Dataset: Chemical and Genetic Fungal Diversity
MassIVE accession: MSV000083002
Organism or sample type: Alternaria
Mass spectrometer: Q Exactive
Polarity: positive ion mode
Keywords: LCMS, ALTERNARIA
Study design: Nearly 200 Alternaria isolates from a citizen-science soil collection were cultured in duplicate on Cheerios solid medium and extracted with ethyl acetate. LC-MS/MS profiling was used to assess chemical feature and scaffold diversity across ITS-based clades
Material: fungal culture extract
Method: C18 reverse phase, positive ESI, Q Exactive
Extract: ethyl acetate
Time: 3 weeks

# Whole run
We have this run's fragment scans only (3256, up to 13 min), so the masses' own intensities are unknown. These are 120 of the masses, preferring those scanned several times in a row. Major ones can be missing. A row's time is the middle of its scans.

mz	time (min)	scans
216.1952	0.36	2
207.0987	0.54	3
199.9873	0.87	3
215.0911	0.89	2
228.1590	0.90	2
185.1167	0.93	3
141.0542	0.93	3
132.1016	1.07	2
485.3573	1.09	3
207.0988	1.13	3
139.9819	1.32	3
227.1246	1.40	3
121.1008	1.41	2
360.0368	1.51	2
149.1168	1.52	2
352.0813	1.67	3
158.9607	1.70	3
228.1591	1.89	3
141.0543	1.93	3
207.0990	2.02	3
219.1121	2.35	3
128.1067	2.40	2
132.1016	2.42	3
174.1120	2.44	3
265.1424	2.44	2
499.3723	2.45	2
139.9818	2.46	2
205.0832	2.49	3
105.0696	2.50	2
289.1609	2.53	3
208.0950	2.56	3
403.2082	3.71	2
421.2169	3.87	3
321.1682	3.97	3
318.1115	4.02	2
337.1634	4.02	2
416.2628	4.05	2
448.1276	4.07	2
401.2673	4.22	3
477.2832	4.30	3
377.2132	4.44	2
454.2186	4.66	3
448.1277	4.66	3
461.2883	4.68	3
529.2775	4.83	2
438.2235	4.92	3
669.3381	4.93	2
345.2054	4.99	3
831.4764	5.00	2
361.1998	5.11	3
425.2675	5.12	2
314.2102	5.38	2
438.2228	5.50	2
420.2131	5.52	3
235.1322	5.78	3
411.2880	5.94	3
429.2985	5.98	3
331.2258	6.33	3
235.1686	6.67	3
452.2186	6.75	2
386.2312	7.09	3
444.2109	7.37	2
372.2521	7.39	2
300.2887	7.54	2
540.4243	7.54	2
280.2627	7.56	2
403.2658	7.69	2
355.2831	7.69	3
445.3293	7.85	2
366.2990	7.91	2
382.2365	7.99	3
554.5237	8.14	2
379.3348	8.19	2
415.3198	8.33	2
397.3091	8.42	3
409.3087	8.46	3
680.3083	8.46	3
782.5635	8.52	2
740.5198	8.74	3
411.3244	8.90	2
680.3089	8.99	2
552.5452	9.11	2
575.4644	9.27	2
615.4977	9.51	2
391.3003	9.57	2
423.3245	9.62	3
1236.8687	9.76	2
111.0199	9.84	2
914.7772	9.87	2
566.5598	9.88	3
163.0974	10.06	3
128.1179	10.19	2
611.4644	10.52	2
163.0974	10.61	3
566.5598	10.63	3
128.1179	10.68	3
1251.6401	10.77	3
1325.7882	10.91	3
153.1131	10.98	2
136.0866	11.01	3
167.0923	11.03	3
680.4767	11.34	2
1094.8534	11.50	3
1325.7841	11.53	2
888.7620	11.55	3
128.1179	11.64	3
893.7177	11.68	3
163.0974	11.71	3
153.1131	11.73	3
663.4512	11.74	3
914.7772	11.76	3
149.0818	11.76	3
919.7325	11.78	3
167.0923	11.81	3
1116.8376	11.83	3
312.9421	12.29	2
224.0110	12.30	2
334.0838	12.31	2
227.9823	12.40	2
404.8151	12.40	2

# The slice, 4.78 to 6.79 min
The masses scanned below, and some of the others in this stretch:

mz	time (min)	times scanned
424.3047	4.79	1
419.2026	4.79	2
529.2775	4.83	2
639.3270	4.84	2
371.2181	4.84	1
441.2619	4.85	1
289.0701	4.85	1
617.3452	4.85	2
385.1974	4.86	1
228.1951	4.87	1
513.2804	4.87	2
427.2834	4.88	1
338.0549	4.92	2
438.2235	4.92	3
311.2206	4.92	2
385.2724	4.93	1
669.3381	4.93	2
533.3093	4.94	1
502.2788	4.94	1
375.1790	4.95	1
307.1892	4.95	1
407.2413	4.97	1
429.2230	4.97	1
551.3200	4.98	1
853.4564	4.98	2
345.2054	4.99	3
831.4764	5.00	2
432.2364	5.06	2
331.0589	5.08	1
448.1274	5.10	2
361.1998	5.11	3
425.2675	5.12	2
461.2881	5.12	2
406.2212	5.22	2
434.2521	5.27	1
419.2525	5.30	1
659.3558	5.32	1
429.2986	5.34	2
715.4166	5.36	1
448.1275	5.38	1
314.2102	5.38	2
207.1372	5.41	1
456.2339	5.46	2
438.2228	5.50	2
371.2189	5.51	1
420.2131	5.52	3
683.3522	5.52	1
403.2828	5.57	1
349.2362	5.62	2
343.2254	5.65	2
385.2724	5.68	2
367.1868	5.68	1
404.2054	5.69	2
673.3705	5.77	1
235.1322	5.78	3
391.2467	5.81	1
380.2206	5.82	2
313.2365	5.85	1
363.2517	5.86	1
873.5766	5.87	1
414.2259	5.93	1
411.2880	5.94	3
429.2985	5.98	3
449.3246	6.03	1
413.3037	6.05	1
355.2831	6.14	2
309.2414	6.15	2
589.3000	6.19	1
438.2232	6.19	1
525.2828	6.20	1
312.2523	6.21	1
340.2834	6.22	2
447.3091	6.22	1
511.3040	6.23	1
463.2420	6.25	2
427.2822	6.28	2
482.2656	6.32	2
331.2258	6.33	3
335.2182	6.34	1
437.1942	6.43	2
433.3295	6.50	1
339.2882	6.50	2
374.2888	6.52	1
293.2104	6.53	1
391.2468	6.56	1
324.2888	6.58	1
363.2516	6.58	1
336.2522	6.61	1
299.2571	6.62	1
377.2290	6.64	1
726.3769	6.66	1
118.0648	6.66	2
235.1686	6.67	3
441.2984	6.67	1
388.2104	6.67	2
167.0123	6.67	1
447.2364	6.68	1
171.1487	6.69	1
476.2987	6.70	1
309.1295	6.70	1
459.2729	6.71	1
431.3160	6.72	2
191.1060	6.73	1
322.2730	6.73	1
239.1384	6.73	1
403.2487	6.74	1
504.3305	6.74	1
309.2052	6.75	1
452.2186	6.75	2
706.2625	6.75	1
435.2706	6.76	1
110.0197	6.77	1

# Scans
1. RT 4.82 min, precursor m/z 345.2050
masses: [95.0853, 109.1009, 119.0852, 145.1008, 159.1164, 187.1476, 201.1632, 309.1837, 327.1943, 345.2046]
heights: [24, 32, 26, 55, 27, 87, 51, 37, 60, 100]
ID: The ion is C21H29O4+. (p = 1.00)

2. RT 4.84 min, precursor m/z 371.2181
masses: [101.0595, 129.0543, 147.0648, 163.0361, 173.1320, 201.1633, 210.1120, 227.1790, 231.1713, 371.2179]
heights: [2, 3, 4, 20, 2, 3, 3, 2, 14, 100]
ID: C21H32NaO4+; most likely C21H32O4 as [M+Na]+. No structure assigned. (p = 0.91)

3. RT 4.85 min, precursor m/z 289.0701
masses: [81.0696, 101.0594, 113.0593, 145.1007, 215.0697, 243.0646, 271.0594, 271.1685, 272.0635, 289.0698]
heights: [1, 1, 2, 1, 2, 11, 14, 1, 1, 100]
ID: C15H13O6+; most likely C15H12O6 as [M+H]+. No structure assigned. (p = 0.97)

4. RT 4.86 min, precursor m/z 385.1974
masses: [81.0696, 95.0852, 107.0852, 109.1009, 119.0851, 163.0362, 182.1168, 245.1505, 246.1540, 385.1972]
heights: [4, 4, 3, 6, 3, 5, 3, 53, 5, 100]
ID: C21H30NaO5+; most likely C21H30O5 as [M+Na]+. No structure assigned. (p = 0.93)

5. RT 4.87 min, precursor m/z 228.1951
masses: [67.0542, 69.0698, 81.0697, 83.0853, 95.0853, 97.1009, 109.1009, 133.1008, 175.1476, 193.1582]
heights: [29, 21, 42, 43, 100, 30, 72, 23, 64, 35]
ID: The ion is C13H26NO2+. (p = 1.00) Class: Fatty Acyls.

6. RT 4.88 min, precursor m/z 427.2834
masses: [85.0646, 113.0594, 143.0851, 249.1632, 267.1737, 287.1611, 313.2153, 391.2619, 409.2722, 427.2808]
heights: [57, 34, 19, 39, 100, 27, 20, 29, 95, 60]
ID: The ion is C27H39O4+. (p = 0.99)

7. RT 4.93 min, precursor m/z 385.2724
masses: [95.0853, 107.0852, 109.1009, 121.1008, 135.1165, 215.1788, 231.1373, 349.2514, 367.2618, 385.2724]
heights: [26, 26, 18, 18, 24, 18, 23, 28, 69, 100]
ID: Fragments: 367.2618 C25H35O2+, 349.2514 C25H33O+, 107.0852 C8H11+, 95.0853 C7H11+. The ion is C25H37O3+. (p = 1.00)

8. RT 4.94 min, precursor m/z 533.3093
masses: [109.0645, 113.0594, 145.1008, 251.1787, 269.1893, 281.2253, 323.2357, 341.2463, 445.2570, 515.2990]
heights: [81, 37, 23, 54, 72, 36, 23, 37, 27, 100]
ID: Fragment formulas: 515.2990 C30H43O7+, 269.1893 C19H25O+, 251.1787 C19H23+, 109.0645 C7H9O+. The ion is C30H45O8+. (p = 0.95)

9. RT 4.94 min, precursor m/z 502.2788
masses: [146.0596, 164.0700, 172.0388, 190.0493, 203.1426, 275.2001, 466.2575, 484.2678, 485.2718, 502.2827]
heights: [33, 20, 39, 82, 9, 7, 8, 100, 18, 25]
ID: The ion is C28H40NO7+. (p = 0.97)

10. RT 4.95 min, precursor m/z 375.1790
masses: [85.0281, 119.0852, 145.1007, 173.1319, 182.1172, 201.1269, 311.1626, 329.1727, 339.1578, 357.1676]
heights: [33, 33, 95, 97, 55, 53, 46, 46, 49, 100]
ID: The ion is C21H27O6+. (p = 1.00)

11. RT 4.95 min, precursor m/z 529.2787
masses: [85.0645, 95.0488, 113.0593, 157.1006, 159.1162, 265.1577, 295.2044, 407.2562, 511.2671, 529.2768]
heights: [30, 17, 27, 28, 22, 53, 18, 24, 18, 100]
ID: The ion is C30H41O8+. (p = 0.97)

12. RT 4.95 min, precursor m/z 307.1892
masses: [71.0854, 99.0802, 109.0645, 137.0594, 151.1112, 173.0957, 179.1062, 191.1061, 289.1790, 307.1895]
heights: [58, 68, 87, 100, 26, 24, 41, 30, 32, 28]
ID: Peaks explained: 137.0594 C8H9O2+, 109.0645 C7H9O+, 99.0802 C6H11O+, 71.0854 C5H11+. The ion is C18H27O4+. (p = 1.00)

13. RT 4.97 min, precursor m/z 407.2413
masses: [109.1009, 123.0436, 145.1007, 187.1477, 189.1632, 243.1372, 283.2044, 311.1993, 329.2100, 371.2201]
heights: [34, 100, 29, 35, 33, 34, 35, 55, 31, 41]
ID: Assigned product ions: 371.2201 C23H31O4+, 311.1993 C21H27O2+, 283.2044 C20H27O+, 123.0436 C7H7O2+. C23H35O6+; most likely C23H34O6 as [M+H]+. No structure assigned. (p = 0.96) Class: Prenol lipids.

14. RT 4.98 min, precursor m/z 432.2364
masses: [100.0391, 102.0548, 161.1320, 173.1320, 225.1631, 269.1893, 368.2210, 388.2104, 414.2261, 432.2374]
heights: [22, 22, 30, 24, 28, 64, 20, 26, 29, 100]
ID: C24H34NO6+; most likely C24H33NO6 as [M+H]+. No structure assigned. (p = 0.93)

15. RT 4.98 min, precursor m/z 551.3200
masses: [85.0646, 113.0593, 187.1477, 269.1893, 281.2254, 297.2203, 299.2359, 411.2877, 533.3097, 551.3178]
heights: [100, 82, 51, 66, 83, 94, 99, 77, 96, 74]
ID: The ion is C30H47O9+. (p = 0.93)

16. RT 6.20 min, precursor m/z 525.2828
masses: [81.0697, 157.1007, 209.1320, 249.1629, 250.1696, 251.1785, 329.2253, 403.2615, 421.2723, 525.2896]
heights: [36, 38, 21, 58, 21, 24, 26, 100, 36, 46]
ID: Level 4: C31H41O7+.

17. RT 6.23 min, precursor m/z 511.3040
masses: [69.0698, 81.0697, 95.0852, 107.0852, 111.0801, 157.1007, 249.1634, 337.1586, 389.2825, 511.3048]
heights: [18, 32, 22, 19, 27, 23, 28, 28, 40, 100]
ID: Fragments: 389.2825 C28H37O+, 81.0697 C6H9+. Precursor ion composition C31H43O6+; no structure assigned.

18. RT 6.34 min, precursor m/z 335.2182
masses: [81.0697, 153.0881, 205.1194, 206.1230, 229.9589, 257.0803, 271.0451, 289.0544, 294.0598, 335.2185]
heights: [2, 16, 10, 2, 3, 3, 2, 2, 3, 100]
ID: C18H32NaO4+; most likely C18H32O4 as [M+Na]+. No structure assigned. (p = 0.95)

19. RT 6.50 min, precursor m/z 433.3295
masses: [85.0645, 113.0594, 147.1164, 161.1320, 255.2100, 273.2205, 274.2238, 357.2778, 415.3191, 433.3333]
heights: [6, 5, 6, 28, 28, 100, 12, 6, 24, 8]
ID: Peaks explained: 273.2205 C19H29O+, 255.2100 C19H27+, 161.1320 C12H17+. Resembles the [M+H]+ spectrum of Tigogenin (CC1CCC2(OC1)OC1CC3C4CCC5CC(O)CCC5(C)C4CCC3(C)C1C2C, m/z 417.3363); the precursor differs by +O. So [M+H]+ of C27H44O4. The scaffold is a hypothesis.

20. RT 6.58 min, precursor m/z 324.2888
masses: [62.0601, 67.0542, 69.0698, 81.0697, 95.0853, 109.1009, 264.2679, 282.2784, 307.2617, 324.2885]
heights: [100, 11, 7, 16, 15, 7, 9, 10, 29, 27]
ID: The ion is C20H38NO2+. (p = 1.00) Class: Organonitrogen compounds.

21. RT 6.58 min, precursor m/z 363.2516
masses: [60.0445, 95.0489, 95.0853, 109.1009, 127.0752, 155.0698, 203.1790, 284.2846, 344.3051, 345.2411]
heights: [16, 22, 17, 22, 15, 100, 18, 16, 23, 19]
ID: The ion is C22H35O4+. (p = 1.00) Class: Prenol lipids.

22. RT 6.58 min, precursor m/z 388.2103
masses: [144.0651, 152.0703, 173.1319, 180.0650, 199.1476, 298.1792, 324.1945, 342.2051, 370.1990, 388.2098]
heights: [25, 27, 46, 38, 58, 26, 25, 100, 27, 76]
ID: Peaks explained: 342.2051 C21H28NO3+, 199.1476 C15H19+, 180.0650 C9H10NO3+, 173.1319 C13H17+. C22H30NO5+; most likely C22H29NO5 as [M+H]+. No structure assigned. (p = 0.92)

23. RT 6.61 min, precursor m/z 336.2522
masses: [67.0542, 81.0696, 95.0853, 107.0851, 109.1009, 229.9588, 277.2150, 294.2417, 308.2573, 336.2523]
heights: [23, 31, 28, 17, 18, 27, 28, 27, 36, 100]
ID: Fragment formulas: 308.2573 C19H34NO2+, 277.2150 C18H29O2+, 81.0696 C6H9+. The ion is C20H34NO3+. (p = 0.99)

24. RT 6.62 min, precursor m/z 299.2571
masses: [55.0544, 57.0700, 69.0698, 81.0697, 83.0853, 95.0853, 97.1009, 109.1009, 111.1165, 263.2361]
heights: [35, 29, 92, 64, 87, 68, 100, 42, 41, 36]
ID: The ion is C18H35O3+. (p = 1.00)

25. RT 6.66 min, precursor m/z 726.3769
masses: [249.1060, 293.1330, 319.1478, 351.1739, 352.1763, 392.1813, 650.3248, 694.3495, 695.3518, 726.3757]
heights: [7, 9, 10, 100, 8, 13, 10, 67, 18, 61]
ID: Fragment formulas: 694.3495 C39H45FN7O4+, 392.1813 C20H22N7O2+, 293.1330 C20H18FO+. Best formula C40H48FN7O5 as [M+H]+; not identified further.

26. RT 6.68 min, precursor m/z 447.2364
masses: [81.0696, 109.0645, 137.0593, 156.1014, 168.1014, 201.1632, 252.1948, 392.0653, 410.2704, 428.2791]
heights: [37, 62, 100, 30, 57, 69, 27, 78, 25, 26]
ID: Fragments with one fitting formula: 156.1014 C8H14NO2+, 109.0645 C7H9O+, 81.0696 C6H9+.

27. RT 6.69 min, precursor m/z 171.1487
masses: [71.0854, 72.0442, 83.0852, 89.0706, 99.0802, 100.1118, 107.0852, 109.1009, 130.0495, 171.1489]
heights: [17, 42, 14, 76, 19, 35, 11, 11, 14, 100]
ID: C9H19N2O+; most likely C9H18N2O as [M+H]+. No structure assigned. (p = 0.96).
Ranked candidates for C9H18N2O [M+H]+:
1-Cyclohexyl-3-ethylurea, CCNC(=O)NC1CCCCC1 5%
3-Cyclohexyl-1,1-dimethylurea, CN(C)C(=O)NC1CCCCC1 5%
something else 90%

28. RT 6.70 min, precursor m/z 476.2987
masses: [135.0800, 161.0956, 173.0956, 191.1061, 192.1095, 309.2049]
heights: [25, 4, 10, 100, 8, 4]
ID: [M+NH4]+ of C27H38O6, probably CCCCOCCOCC(O)COc1ccc(C(C)(C)c2ccc(OCC3CO3)cc2)cc1. (p = 0.78). Class: Benzene and substituted derivatives.
Ranked candidates for C27H38O6 [M+NH4]+:
CCCCOCCOCC(O)COc1ccc(C(C)(C)c2ccc(OCC3CO3)cc2)cc1 78%
something else 22%

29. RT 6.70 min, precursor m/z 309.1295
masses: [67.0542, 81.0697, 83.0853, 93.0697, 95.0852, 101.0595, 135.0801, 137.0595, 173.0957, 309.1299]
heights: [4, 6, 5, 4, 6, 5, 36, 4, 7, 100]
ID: Ion formula probably C14H22NaO6+. This scan alone may not settle the call. (p = 0.72)

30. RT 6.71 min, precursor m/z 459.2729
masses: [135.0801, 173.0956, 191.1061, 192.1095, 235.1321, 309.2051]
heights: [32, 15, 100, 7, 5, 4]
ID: Appears at about the same time as scan 28, and the two masses fit one molecule, C27H38O6, as [M+NH4]+ there and [M+H]+ here. Fragments: 309.2051 C18H29O4+, 235.1321 C14H19O3+, 191.1061 C12H15O2+, 173.0956 C12H13O+, 135.0801 C9H11O+. [M+H]+ of C27H38O6, probably CCCCOCCOCC(O)COc1ccc(C(C)(C)c2ccc(OCC3CO3)cc2)cc1. (p = 0.71). Class: Benzene and substituted derivatives.
Ranked candidates for C27H38O6 [M+H]+:
CCCCOCCOCC(O)COc1ccc(C(C)(C)c2ccc(OCC3CO3)cc2)cc1 71%
something else 29%

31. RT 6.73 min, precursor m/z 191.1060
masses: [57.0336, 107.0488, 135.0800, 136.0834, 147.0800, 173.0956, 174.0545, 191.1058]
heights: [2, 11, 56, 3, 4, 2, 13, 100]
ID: The ion is C12H15O2+. (p = 1.00)

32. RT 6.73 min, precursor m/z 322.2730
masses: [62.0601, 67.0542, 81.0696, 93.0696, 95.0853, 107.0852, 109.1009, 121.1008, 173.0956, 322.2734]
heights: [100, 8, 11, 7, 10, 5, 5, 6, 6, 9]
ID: Tentatively the lipid NAE 18:3 (C20H35NO2, [M+H]+). (p = 0.98)

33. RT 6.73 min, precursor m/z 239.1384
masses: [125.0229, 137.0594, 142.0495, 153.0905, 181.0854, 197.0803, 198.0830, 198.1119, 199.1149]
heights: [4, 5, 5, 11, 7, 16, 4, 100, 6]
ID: Ion formula probably C12H19N2O3+. (p = 0.87)

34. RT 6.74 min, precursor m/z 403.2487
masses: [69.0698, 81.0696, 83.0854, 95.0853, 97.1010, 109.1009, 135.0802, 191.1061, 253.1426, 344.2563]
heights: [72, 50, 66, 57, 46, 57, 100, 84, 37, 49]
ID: Fragments with one fitting formula: 135.0802 C9H11O+, 109.1009 C8H13+, 95.0853 C7H11+, 83.0854 C6H11+, 69.0698 C5H9+.

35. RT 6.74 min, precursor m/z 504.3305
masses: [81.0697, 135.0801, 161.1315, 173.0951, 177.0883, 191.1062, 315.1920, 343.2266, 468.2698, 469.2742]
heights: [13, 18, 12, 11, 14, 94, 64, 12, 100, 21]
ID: Ion formula probably C29H46NO6+. This scan alone may not settle the call.

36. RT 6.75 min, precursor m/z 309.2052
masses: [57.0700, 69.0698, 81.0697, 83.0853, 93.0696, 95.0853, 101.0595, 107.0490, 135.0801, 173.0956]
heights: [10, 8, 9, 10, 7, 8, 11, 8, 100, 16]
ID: Peaks explained: 135.0801 C9H11O+, 101.0595 C5H9O2+. Ion formula probably C18H29O4+. (p = 0.78)

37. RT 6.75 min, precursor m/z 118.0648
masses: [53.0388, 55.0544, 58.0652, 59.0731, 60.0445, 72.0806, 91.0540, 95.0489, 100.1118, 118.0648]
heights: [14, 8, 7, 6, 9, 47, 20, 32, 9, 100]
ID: Fragments: 91.0540 C7H7+, 53.0388 C4H5+. Ion formula probably C8H8N+.

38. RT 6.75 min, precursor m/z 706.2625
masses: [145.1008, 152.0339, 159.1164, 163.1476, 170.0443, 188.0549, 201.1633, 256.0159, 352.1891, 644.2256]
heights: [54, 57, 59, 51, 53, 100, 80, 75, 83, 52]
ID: Candidate ion formulas, none certain: C41H40NO10+ 0.53. Top candidate: [M+H]+ of C41H39NO10. Assuming C41H40NO10+: fragment formulas: 352.1891 C22H26NO3+, 201.1633 C15H21+, 188.0549 C7H10NO5+.

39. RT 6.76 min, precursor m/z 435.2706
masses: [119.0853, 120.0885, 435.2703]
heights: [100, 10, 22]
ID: Ion formula probably C23H40NaO6+.

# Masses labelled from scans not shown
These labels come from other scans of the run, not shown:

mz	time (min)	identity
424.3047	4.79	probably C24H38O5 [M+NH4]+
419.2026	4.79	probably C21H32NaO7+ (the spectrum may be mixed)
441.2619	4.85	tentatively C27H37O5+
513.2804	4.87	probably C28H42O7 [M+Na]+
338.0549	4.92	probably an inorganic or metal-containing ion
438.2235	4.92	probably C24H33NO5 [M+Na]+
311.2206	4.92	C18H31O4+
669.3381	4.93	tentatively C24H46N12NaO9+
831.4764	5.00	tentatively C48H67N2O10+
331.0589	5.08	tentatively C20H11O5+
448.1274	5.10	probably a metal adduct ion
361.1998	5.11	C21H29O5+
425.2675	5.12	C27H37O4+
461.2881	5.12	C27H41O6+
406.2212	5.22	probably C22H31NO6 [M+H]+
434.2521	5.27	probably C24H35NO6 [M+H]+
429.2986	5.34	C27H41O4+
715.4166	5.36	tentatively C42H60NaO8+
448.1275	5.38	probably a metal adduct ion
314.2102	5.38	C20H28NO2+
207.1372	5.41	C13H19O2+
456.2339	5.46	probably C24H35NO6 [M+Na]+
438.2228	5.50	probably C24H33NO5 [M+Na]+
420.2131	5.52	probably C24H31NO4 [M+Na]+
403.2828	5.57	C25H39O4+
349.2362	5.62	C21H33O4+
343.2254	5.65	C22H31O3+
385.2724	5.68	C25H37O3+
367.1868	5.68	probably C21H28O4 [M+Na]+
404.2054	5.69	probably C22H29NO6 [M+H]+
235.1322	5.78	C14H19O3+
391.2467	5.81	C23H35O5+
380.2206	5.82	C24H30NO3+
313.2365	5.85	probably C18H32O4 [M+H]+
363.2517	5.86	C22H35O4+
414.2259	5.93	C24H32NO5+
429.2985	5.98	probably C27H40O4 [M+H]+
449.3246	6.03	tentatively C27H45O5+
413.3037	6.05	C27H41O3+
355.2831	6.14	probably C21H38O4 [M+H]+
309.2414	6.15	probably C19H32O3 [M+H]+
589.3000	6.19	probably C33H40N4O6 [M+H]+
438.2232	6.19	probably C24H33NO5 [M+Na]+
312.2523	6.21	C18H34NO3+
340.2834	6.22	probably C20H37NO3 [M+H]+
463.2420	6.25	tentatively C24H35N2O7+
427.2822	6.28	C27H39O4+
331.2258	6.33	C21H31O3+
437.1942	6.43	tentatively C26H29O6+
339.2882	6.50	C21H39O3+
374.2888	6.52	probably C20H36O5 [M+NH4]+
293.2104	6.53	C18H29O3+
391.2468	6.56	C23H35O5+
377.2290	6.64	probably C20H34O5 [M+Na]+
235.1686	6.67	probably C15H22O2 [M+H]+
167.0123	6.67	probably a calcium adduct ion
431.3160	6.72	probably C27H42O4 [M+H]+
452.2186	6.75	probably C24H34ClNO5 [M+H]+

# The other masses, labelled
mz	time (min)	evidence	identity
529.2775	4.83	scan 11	C30H41O8+
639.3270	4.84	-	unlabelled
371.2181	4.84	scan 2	probably C21H32O4 [M+Na]+
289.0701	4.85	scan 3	probably C15H12O6 [M+H]+
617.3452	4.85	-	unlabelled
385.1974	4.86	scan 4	probably C21H30O5 [M+Na]+
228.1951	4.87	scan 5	C13H26NO2+
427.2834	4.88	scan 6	C27H39O4+
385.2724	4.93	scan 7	C25H37O3+
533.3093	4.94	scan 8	C30H45O8+
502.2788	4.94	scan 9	C28H40NO7+
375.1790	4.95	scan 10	C21H27O6+
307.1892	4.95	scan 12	C18H27O4+
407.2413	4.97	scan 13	probably C23H34O6 [M+H]+
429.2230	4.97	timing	probably [M+Na]+ of the molecule that gives 407.2413 (C23H34O6)
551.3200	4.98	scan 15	C30H47O9+
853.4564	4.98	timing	probably [2M+Na]+ of the molecule that gives 438.2235 (C24H33NO5)
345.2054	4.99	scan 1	C21H29O4+
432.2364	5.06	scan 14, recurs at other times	probably C24H33NO6 [M+H]+ (perhaps background, or a peak's tail)
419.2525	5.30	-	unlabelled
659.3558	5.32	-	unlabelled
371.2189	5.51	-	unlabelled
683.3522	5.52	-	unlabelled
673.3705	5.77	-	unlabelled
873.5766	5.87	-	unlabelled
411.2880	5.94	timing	probably [M+H-H2O]+ of the molecule that gives 429.2985 (C27H40O4)
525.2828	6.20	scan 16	C31H41O7+
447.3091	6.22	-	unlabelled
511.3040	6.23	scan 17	C31H43O6+
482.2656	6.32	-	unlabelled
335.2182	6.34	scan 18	probably C18H32O4 [M+Na]+
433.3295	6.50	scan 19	probably C27H44O4 [M+H]+
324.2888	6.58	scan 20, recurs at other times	C20H38NO2+ (perhaps background, or a peak's tail)
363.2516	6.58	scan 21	C22H35O4+
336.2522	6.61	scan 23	C20H34NO3+
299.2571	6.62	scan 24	C18H35O3+
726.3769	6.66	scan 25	probably C40H48FN7O5 [M+H]+
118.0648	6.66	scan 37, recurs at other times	tentatively C8H8N+ (perhaps background, or a peak's tail)
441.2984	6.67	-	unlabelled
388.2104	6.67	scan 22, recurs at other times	probably C22H29NO5 [M+H]+ (perhaps background, or a peak's tail)
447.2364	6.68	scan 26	unlabelled
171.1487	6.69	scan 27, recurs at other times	probably C9H18N2O [M+H]+ (perhaps background, or a peak's tail)
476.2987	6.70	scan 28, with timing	probably [M+NH4]+ of the molecule that gives 459.2729 (C27H38O6), usually a lab contaminant
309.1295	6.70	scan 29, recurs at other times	tentatively C14H22NaO6+ (perhaps background, or a peak's tail)
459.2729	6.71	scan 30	likely CCCCOCCOCC(O)COc1ccc(C(C)(C)c2ccc(OCC3CO3)cc2)cc1, C27H38O6 [M+H]+, usually a lab contaminant
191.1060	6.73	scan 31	C12H15O2+
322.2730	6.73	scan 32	tentatively NAE 18:3, C20H35NO2 [M+H]+
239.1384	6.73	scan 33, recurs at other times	tentatively C12H19N2O3+ (perhaps background, or a peak's tail)
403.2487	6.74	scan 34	unlabelled
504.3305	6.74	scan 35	tentatively C29H46NO6+
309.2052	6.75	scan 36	tentatively C18H29O4+
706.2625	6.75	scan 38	unlabelled
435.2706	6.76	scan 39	tentatively C23H40NaO6+
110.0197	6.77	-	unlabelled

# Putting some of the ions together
- At 4.92 min, 2 masses probably come from one molecule, C24H33NO5: 438.2235 [M+Na]+ and 853.4564 [2M+Na]+.
- At 4.97 min, 2 masses probably come from one molecule, C23H34O6: 407.2413 [M+H]+ and 429.2230 [M+Na]+.
- At 5.98 min, 2 masses probably come from one molecule, C27H40O4: 429.2985 [M+H]+ and 411.2880 [M+H-H2O]+.
- At 6.71 min, 2 masses probably come from one molecule, likely CCCCOCCOCC(O)COc1ccc(C(C)(C)c2ccc(OCC3CO3)cc2)cc1 (C27H38O6), usually a lab contaminant: 459.2729 [M+H]+ and 476.2987 [M+NH4]+.